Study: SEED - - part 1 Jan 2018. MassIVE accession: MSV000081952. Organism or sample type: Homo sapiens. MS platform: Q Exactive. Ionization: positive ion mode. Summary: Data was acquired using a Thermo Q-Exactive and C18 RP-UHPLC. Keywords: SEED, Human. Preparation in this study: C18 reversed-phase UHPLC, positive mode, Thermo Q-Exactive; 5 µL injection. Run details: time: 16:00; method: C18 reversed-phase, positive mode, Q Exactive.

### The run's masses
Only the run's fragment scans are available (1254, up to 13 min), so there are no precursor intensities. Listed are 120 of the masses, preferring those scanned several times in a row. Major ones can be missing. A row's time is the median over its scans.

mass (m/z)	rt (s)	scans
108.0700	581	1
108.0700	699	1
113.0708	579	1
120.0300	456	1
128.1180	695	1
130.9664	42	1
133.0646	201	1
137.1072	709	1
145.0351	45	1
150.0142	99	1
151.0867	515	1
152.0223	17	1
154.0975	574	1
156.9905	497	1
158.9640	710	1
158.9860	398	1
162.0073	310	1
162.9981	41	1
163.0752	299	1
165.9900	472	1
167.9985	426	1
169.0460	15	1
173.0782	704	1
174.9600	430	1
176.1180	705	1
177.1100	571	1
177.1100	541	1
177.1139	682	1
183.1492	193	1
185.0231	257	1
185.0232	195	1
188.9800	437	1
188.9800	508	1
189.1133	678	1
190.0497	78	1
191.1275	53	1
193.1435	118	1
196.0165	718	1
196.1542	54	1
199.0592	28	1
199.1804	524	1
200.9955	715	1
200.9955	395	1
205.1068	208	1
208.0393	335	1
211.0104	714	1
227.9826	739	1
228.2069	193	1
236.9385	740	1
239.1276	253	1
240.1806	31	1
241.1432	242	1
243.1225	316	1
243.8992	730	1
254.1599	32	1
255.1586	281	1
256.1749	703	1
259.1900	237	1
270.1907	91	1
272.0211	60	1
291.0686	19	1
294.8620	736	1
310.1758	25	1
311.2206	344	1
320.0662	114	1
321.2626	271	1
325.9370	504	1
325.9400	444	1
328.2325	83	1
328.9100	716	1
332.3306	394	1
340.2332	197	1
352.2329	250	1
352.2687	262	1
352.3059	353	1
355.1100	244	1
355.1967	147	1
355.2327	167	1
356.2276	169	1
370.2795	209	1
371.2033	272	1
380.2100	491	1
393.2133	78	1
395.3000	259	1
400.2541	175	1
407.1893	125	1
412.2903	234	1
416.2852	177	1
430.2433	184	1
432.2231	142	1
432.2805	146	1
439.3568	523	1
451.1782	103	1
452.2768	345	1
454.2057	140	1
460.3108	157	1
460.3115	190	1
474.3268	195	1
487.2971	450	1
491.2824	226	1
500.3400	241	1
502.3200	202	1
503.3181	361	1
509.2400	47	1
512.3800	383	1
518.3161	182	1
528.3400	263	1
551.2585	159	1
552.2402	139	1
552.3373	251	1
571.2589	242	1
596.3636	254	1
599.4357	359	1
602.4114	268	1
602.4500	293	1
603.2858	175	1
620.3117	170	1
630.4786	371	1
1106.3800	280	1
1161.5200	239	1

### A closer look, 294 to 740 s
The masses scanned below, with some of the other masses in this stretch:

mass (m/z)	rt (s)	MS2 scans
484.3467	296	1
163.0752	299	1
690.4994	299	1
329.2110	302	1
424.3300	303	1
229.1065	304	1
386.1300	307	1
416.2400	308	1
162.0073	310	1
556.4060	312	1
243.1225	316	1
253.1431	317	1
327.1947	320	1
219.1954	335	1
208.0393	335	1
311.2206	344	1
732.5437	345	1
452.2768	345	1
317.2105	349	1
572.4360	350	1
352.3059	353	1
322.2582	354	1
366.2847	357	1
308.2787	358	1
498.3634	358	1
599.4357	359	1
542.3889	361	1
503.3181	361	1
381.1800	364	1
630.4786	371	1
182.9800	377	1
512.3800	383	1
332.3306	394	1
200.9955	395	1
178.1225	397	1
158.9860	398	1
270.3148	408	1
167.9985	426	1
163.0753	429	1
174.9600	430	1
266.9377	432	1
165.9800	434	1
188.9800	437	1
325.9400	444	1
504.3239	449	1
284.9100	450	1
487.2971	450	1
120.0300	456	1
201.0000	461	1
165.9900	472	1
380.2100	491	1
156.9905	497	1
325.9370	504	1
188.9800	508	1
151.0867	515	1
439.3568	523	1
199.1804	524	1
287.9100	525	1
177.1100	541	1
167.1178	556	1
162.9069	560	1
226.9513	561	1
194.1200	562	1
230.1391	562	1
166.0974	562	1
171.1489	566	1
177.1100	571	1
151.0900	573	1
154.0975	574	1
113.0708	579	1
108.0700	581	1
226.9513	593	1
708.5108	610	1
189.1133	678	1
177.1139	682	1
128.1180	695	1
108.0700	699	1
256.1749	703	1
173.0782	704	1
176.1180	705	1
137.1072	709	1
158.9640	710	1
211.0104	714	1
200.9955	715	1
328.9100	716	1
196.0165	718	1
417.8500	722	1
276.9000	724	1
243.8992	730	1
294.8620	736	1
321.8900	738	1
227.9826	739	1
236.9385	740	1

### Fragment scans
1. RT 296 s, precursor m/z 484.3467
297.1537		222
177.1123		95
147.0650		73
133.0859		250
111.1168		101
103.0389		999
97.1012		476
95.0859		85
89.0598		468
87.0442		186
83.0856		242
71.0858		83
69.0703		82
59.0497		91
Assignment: Small ions: 133.0859 C6H13O3+, 111.1168 C8H15+, 103.0389 C4H7O3+, 97.1012 C7H13+, 95.0859 C7H11+, 89.0598 C4H9O2+, 87.0442 C4H7O2+, 83.0856 C6H11+, 71.0858 C5H11+, 69.0703 C5H9+, 59.0497 C3H7O+. Often a marker: 133.0859 (polyethylene glycol unit), 89.0598 (polyethylene glycol unit); isomers are possible. Candidate ion formulas, none certain: C23H50NO9+, score 0.47.

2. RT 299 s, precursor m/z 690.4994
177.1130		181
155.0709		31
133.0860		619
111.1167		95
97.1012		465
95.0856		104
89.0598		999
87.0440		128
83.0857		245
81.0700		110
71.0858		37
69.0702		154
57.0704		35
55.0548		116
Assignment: Ion C33H72NO13+, likely [M+NH4]+ of C33H68O13; structure open. Class: Organooxygen compounds.
Chance of each structure for C33H68O13 [M+NH4]+: OCCCCCCCCCCCOCCOCCOCCOCCOCCOCCOCCOCCOCCOCCOCCO (in silico) 11%; not listed 89%
Peaks: 177.1130: C8H17O4+; 133.0860: C6H13O3+; 111.1167: C8H15+; 97.1012: C7H13+; 95.0856: C7H11+; 89.0598: C4H9O2+; 87.0440: C4H7O2+; 83.0857: C6H11+; 81.0700: C6H9+; 69.0702: C5H9+; 55.0548: C4H7+

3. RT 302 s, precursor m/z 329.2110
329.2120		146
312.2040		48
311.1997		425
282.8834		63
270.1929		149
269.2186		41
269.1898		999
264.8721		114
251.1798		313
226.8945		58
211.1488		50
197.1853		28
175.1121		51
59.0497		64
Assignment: Ion C21H29O3+, likely [M+H]+ of C21H28O3; structure open.
Peaks: 329.2120: C21H29O3+ (precursor); 311.1997: C21H27O2+; 269.1898: C19H25O+; 251.1798: C19H23+; 211.1488: C16H19+; 175.1121: C12H15O+; 59.0497: C3H7O+

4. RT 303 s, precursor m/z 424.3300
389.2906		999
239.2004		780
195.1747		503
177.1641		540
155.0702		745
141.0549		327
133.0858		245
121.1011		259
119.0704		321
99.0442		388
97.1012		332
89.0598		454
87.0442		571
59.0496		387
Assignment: Small ions: 155.0702 C8H11O3+, 141.0549 C7H9O3+, 133.0858 C6H13O3+, 121.1011 C9H13+, 119.0704 C5H11O3+, 99.0442 C5H7O2+, 97.1012 C7H13+, 89.0598 C4H9O2+, 87.0442 C4H7O2+, 59.0496 C3H7O+. Often a marker: 133.0858 (polyethylene glycol unit), 89.0598 (polyethylene glycol unit); isomers are possible.

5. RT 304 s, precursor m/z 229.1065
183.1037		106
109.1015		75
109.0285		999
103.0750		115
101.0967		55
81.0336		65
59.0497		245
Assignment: Ion formula C11H17O5+; adduct and structure open.
Peaks: 109.1015: C8H13+; 109.0285: C6H5O2+; 103.0750: C5H11O2+; 101.0967: C6H13O+; 81.0336: C5H5O+; 59.0497: C3H7O+

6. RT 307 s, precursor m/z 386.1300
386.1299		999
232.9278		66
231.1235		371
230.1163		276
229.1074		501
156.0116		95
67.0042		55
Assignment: Ion C18H20N5O3S+, likely [M+H]+ of C18H19N5O3S; structure open. Class: Benzene and substituted derivatives.
Chance of each structure for C18H19N5O3S [M+H]+: Nc1ccc(S(=O)(=O)Nc2nc3ccccc3nc2N2CCOCC2)cc1 11%; not listed 89%
Peaks: 386.1299: C18H20N5O3S+ (precursor); 231.1235: C12H15N4O+; 230.1163: C12H14N4O+•; 156.0116: C6H6NO2S+

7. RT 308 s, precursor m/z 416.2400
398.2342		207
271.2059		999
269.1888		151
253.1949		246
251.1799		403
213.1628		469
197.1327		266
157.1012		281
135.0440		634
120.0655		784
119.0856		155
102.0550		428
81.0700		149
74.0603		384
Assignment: Small ions: 157.1012 C12H13+, 120.0655 C4H10NO3+, 119.0856 C9H11+, 102.0550 C4H8NO2+, 81.0700 C6H9+, 74.0603 C3H8NO+.

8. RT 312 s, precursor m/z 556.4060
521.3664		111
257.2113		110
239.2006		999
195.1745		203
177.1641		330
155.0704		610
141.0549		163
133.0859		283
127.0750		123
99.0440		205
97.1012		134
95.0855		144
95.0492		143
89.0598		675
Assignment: Small ions: 155.0704 C8H11O3+, 141.0549 C7H9O3+, 133.0859 C6H13O3+, 99.0440 C5H7O2+, 97.1012 C7H13+, 95.0855 C7H11+, 95.0492 C6H7O+, 89.0598 C4H9O2+. Often a marker: 133.0859 (polyethylene glycol unit), 89.0598 (polyethylene glycol unit); isomers are possible. Candidate ion formulas, none certain: C27H58NO10+, score 0.34.

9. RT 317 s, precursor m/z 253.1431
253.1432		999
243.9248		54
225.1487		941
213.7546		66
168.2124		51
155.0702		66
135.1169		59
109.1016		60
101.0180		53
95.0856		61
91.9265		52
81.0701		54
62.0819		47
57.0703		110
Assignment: Ion C14H21O4+, likely [M+H]+ of C14H20O4; structure open.
Chance of each structure for C14H20O4 [M+H]+: CCCCCCCc1cc(OC)c(C=O)c(=O)o1 (in silico) 8%; 3,5-ditert-butyl-4-hydroxy-6-oxopyran-2-carbaldehyde, CC(C)(C)c1c(C=O)oc(=O)c(C(C)(C)C)c1O 4%; not listed 88%
Peaks: 253.1432: C14H21O4+ (precursor); 225.1487: C13H21O3+; 155.0702: C8H11O3+; 135.1169: C10H15+; 109.1016: C8H13+; 95.0856: C7H11+; 81.0701: C6H9+; 57.0703: C4H9+

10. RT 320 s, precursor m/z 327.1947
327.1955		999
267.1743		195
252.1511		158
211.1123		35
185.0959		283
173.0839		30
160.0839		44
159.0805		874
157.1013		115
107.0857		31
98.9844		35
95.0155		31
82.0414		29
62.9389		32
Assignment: Tentative composition C21H27O3+.
Peaks: 327.1955: C21H27O3+ (precursor); 267.1743: C19H23O+; 252.1511: C18H20O+•; 211.1123: C15H15O+; 185.0959: C13H13O+; 159.0805: C11H11O+; 157.1013: C12H13+

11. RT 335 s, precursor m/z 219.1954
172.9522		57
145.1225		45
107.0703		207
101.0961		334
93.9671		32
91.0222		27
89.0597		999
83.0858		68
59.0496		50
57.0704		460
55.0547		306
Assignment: [M+H]+ of C12H26O3, probably 1-[2-(2-butoxyethoxy)ethoxy]butane, CCCCOCCOCCOCCCC. Class: Organooxygen compounds.
Chance of each structure for C12H26O3 [M+H]+: 1-[2-(2-butoxyethoxy)ethoxy]butane, CCCCOCCOCCOCCCC 72%; not listed 28%
Peaks: 145.1225: C8H17O2+ (*CCOCCOCCCC); 107.0703: C4H11O3+; 101.0961: C6H13O+ (*CCOCCCC); 83.0858: C6H11+; 59.0496: C3H7O+; 57.0704: C4H9+ (*CCCC); 55.0547: C4H7+

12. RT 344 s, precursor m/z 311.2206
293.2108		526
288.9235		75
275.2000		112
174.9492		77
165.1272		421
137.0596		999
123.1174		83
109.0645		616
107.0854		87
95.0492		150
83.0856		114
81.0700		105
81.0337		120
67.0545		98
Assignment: Ion formula C18H31O4+; adduct and structure open.
Peaks: 293.2108: C18H29O3+; 275.2000: C18H27O2+; 165.1272: C11H17O+; 137.0596: C8H9O2+; 123.1174: C9H15+; 109.0645: C7H9O+; 107.0854: C8H11+; 95.0492: C6H7O+; 83.0856: C6H11+; 81.0700: C6H9+; 81.0337: C5H5O+; 67.0545: C5H7+

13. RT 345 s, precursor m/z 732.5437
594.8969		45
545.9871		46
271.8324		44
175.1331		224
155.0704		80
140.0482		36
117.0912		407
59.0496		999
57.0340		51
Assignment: C36H74O13, seen as [M+NH4]+; assigned to PPG (12), CC(O)COC(C)COC(C)COC(C)COC(C)COC(C)COC(C)COC(C)COC(C)COC(C)COC(C)COC(C)CO. Class: Organooxygen compounds.
Chance of each structure for C36H74O13 [M+NH4]+: PPG (12), CC(O)COC(C)COC(C)COC(C)COC(C)COC(C)COC(C)COC(C)COC(C)COC(C)COC(C)COC(C)CO 93%; not listed 7%
Peaks: 175.1331: C9H19O3+; 155.0704: C8H11O3+; 117.0912: C6H13O2+; 59.0496: C3H7O+; 57.0340: C3H5O+

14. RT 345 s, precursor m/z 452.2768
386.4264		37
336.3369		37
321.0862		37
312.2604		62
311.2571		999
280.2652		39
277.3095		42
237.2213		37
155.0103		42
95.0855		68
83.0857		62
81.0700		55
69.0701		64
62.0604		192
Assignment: lysophosphatidylethanolamine; LPE 16:1; C21H42NO7P; [M+H]+.
Peaks: 311.2571: C19H35O3+; 155.0103: C3H8O5P+; 95.0855: C7H11+; 83.0857: C6H11+; 81.0700: C6H9+; 69.0701: C5H9+; 62.0604: C2H8NO+

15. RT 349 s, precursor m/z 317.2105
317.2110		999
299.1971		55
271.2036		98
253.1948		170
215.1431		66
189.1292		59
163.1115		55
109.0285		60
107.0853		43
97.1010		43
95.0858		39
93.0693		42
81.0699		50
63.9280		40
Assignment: Ion formula C20H29O3+; adduct and structure open.
Chance of each structure for C20H28O3 [M+H]+: 7-oxo-13-epi-pimara-8,15-dien-18-oic acid, C=CC1(C)CCC2=C(C1)C(=O)CC1C(C)(C(=O)O)CCCC21C 8%; Rosenonolactone, C=CC1(C)CCC2(C)C(C1)C(=O)CC1C3(C)CCCC12OC3=O 3%; not listed 89%
Peaks: 317.2110: C20H29O3+ (precursor); 253.1948: C19H25+; 215.1431: C15H19O+; 163.1115: C11H15O+; 109.0285: C6H5O2+; 107.0853: C8H11+; 97.1010: C7H13+; 95.0858: C7H11+; 93.0693: C7H9+; 81.0699: C6H9+

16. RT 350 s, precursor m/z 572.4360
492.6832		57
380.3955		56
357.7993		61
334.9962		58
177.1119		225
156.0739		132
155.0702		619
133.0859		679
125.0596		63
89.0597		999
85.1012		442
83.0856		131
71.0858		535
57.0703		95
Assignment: Ion C28H62NO10+, likely [M+NH4]+ of C28H58O10; structure open. Class: Organooxygen compounds.
Chance of each structure for C28H58O10 [M+NH4]+: CCCCCCCCCCOCCOCCOCCOCCOCCOCCOCCOCCOCCO 53%; CC(C)CCCCCCCOCCOCCOCCOCCOCCOCCOCCOCCOCCO 4%; not listed 43%
Peaks: 177.1119: C8H17O4+; 155.0702: C8H11O3+; 133.0859: C6H13O3+; 125.0596: C7H9O2+; 89.0597: C4H9O2+; 85.1012: C6H13+; 83.0856: C6H11+; 71.0858: C5H11+; 57.0703: C4H9+

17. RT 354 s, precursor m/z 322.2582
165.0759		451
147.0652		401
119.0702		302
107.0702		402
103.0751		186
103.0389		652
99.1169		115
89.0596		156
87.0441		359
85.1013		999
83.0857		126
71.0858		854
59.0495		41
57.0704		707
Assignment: Ion C16H36NO5+, likely [M+NH4]+ of C16H32O5; structure open.
Chance of each structure for C16H32O5 [M+NH4]+: 2-[2-(2-decoxyethoxy)ethoxy]acetic acid, CCCCCCCCCCOCCOCCOCC(=O)O (in silico) 13%; not listed 87%
Peaks: 165.0759: C6H13O5+; 147.0652: C6H11O4+; 119.0702: C5H11O3+; 107.0702: C4H11O3+; 103.0751: C5H11O2+; 103.0389: C4H7O3+; 99.1169: C7H15+; 89.0596: C4H9O2+; 87.0441: C4H7O2+; 85.1013: C6H13+; 83.0857: C6H11+; 71.0858: C5H11+; 59.0495: C3H7O+; 57.0704: C4H9+

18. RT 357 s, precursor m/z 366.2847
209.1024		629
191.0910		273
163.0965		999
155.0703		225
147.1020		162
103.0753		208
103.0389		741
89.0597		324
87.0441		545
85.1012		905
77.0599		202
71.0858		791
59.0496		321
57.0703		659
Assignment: Ion C18H40NO6+, likely [M+NH4]+ of C18H36O6; structure open. Class: Carboxylic acids and derivatives.
Chance of each structure for C18H36O6 [M+NH4]+: 2-[2-[2-(2-decoxyethoxy)ethoxy]ethoxy]acetic acid, CCCCCCCCCCOCCOCCOCCOCC(=O)O 44%; not listed 56%
Peaks: 209.1024: C8H17O6+; 191.0910: C8H15O5+; 163.0965: C7H15O4+; 155.0703: C8H11O3+; 147.1020: C7H15O3+; 103.0753: C5H11O2+; 103.0389: C4H7O3+; 89.0597: C4H9O2+; 87.0441: C4H7O2+; 85.1012: C6H13+; 77.0599: C3H9O2+; 71.0858: C5H11+; 59.0496: C3H7O+; 57.0703: C4H9+

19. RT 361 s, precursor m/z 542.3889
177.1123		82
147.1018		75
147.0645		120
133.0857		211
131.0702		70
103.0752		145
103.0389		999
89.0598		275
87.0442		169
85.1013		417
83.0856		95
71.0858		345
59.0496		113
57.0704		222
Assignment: [M+NH4]+ of C26H52O10; a weak lead is CCCCCCCCCCOCCOCCOCCOCCOCCOCCOCCOCC(=O)O or something close to it. Class: Carboxylic acids and derivatives.
Peaks: 177.1123: C8H17O4+; 147.1018: C7H15O3+; 147.0645: C6H11O4+; 133.0857: C6H13O3+; 131.0702: C6H11O3+; 103.0752: C5H11O2+; 103.0389: C4H7O3+; 89.0598: C4H9O2+; 87.0442: C4H7O2+; 85.1013: C6H13+; 83.0856: C6H11+; 71.0858: C5H11+; 59.0496: C3H7O+; 57.0704: C4H9+

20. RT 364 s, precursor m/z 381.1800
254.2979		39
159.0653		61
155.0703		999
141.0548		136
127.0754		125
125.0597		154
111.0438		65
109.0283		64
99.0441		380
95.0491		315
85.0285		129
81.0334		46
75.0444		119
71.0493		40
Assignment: Small ions: 159.0653 C7H11O4+, 155.0703 C8H11O3+, 141.0548 C7H9O3+, 127.0754 C7H11O2+, 125.0597 C7H9O2+, 111.0438 C6H7O2+, 109.0283 C6H5O2+, 99.0441 C5H7O2+, 95.0491 C6H7O+, 85.0285 C4H5O2+, 75.0444 C3H7O2+. Candidate ion formulas, none certain: C18H31NaO5P+, score 0.13; C14H29N4O6S+, score 0.10.

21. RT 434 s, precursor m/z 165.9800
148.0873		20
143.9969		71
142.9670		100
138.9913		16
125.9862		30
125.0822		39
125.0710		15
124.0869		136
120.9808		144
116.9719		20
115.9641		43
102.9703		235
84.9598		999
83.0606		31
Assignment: Likely inorganic or metal-containing ion.

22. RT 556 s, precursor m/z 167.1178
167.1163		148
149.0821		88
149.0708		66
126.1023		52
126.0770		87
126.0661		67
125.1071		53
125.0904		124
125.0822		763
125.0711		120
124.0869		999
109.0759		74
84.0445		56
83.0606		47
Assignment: Mass differences fit C3H6 to 125.0711. Small ions: 126.1023 C6H12N3+, 125.1071 C7H13N2+, 125.0822 C5H9N4+, 125.0711 C6H9N2O+, 124.0869 C6H10N3+, 109.0759 C6H9N2+, 84.0445 C4H6NO+.

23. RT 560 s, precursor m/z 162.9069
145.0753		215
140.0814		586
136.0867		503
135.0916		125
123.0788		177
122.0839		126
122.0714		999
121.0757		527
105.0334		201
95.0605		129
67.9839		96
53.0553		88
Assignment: Unassigned.

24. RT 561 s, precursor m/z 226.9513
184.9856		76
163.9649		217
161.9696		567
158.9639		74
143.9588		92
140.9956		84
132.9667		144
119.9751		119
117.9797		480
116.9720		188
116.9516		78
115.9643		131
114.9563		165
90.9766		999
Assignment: Likely salt cluster ion.

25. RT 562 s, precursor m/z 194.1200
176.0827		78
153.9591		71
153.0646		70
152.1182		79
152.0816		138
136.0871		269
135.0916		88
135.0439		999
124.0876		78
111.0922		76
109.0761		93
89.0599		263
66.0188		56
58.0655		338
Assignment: Small ions: 89.0599 C4H9O2+, 58.0655 C3H8N+. Often a marker: 89.0599 (polyethylene glycol unit); isomers are possible.

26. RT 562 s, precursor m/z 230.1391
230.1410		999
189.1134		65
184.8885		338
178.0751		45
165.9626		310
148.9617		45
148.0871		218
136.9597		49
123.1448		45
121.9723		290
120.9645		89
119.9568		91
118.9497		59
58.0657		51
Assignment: Small ions: 148.0871 C8H10N3+, 58.0657 C3H8N+.

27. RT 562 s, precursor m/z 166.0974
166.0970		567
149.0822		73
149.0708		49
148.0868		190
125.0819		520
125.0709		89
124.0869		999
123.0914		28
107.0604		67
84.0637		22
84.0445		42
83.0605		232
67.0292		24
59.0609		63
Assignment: Ion C8H12N3O+, likely [M+H]+ of C8H11N3O; structure open.
Chance of each structure for C8H11N3O [M+H]+: N-(2,5-dimethylpyrimidin-4-yl)acetamide, CC(=O)Nc1nc(C)ncc1C (in silico) 9%; CC(=O)Nc1cnc(C)nc1C (in silico) 4%; CC(=O)Nc1nc(C)cnc1C (in silico) 4%; not listed 83%
Peaks: 166.0970: C8H12N3O+ (precursor); 149.0708: C8H9N2O+; 148.0868: C8H10N3+; 125.0709: C6H9N2O+; 124.0869: C6H10N3+; 107.0604: C6H7N2+; 84.0445: C4H6NO+; 83.0605: C4H7N2+; 59.0609: C2H7N2+

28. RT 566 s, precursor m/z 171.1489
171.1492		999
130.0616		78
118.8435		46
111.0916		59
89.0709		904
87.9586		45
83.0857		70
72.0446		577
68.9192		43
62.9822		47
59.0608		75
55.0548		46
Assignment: Ion C9H19N2O+, likely [M+H]+ of C9H18N2O; structure open.
Chance of each structure for C9H18N2O [M+H]+: 3-Cyclohexyl-1,1-dimethylurea, CN(C)C(=O)NC1CCCCC1 28%; not listed 72%
Peaks: 171.1492: C9H19N2O+ (precursor); 111.0916: C6H11N2+; 89.0709: C3H9N2O+; 83.0857: C6H11+; 72.0446: C3H6NO+; 59.0608: C2H7N2+; 55.0548: C4H7+

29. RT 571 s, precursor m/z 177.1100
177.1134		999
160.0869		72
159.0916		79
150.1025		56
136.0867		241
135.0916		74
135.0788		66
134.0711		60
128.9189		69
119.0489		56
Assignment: Tentative composition C11H14NO+. The selected precursor is its M+1 isotope peak.

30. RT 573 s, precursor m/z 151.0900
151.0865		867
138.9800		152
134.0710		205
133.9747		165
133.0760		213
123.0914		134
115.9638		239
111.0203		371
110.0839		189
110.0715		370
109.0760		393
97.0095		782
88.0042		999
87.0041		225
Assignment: No confident match or formula.

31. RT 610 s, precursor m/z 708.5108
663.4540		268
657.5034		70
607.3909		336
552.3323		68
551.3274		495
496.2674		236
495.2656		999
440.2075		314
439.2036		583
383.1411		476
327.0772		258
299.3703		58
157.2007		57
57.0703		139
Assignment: Mass differences fit C2H7N to 663.4540. Small ions: 57.0703 C4H9+. Candidate ion formulas, none certain: C44H71NO4P+, score 0.17.

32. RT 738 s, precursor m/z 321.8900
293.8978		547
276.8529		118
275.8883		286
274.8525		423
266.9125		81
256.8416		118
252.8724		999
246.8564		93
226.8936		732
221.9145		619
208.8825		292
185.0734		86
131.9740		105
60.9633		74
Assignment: Likely inorganic or metal-containing ion.

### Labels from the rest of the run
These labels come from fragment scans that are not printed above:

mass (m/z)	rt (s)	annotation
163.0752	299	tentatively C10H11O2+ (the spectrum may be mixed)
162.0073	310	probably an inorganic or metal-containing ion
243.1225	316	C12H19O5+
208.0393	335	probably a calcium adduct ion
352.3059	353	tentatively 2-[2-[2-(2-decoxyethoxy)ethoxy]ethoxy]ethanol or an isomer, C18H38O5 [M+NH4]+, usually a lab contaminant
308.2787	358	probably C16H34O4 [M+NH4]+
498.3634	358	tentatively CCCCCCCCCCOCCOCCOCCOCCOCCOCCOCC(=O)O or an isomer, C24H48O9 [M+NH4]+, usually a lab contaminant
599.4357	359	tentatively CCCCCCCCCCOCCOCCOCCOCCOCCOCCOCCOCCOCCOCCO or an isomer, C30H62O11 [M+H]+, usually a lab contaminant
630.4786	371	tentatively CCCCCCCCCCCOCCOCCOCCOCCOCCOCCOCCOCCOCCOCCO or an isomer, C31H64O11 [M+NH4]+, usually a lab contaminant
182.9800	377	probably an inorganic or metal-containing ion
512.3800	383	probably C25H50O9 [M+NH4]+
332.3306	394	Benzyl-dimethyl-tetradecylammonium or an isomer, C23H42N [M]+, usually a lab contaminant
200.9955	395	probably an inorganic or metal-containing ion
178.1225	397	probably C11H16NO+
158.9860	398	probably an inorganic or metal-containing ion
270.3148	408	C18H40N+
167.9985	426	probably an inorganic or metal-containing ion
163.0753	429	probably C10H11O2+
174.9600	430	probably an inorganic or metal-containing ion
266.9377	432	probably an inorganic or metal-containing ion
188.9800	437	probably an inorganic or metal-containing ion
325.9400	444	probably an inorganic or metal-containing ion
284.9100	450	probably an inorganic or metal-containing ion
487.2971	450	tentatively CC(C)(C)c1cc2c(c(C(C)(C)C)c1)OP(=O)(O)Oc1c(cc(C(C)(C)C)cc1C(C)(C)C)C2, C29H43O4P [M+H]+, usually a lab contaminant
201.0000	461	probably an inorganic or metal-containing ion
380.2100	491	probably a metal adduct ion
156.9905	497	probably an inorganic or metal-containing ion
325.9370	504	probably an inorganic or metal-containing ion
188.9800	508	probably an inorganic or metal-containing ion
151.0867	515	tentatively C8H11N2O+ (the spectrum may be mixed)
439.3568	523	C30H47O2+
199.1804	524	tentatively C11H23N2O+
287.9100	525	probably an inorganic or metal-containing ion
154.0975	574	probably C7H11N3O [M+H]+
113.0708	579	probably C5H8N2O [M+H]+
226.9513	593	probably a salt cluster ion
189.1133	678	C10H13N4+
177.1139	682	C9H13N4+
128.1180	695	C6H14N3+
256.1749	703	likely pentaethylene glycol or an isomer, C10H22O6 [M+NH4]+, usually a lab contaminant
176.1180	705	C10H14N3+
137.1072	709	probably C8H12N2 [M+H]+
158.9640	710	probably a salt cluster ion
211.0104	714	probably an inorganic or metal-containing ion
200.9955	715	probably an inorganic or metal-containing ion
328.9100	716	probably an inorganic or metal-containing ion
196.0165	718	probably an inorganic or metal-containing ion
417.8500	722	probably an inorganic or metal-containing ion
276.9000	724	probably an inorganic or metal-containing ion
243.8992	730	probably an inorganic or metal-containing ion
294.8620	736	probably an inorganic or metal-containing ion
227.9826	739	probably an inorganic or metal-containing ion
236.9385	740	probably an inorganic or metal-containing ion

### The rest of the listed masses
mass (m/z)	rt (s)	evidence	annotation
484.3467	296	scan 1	unknown
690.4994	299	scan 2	probably C33H68O13 [M+NH4]+
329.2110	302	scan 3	probably C21H28O3 [M+H]+
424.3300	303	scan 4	unknown
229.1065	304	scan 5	C11H17O5+
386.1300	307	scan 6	probably C18H19N5O3S [M+H]+
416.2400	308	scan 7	unknown
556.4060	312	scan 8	unknown
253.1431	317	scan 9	probably C14H20O4 [M+H]+
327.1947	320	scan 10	tentatively C21H27O3+
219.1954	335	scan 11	likely 1-[2-(2-butoxyethoxy)ethoxy]butane, C12H26O3 [M+H]+, usually a lab contaminant
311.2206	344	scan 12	C18H31O4+
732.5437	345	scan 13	PPG (12), C36H74O13 [M+NH4]+, usually a lab contaminant
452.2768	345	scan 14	LPE 16:1, C21H42NO7P [M+H]+
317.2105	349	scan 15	C20H29O3+
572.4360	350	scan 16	probably C28H58O10 [M+NH4]+
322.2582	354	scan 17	probably C16H32O5 [M+NH4]+
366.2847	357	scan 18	probably C18H36O6 [M+NH4]+
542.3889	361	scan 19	tentatively CCCCCCCCCCOCCOCCOCCOCCOCCOCCOCCOCC(=O)O or an isomer, C26H52O10 [M+NH4]+, usually a lab contaminant
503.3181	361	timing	probably [M+Na]+ of the molecule that gives 498.3634 (tentatively CCCCCCCCCCOCCOCCOCCOCCOCCOCCOCC(=O)O or an isomer), usually a lab contaminant
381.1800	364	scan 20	unknown
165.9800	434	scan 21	probably an inorganic or metal-containing ion
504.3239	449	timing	probably [M+NH4]+ of the molecule that gives 487.2971 (C29H43O4P), usually a lab contaminant
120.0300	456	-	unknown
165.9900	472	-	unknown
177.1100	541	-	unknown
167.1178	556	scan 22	unknown
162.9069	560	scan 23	unknown
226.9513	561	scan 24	probably a salt cluster ion
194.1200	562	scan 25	unknown
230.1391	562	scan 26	unknown
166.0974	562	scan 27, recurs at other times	probably C8H11N3O [M+H]+ (perhaps background, or a peak's tail)
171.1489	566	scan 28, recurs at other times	probably C9H18N2O [M+H]+ (perhaps background, or a peak's tail)
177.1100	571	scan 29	perhaps an isotope peak of C11H14NO+
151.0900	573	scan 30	unknown
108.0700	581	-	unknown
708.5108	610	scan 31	unknown
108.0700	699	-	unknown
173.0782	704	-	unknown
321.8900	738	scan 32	probably an inorganic or metal-containing ion

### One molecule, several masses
- At 358 s, 2 masses probably come from one molecule, tentatively CCCCCCCCCCOCCOCCOCCOCCOCCOCCOCC(=O)O or an isomer (C24H48O9), usually a lab contaminant: 498.3634 [M+NH4]+ and 503.3181 [M+Na]+.
- At 450 s, 2 masses probably come from one molecule, tentatively CC(C)(C)c1cc2c(c(C(C)(C)C)c1)OP(=O)(O)Oc1c(cc(C(C)(C)C)cc1C(C)(C)C)C2 (C29H43O4P), usually a lab contaminant: 487.2971 [M+H]+ and 504.3239 [M+NH4]+.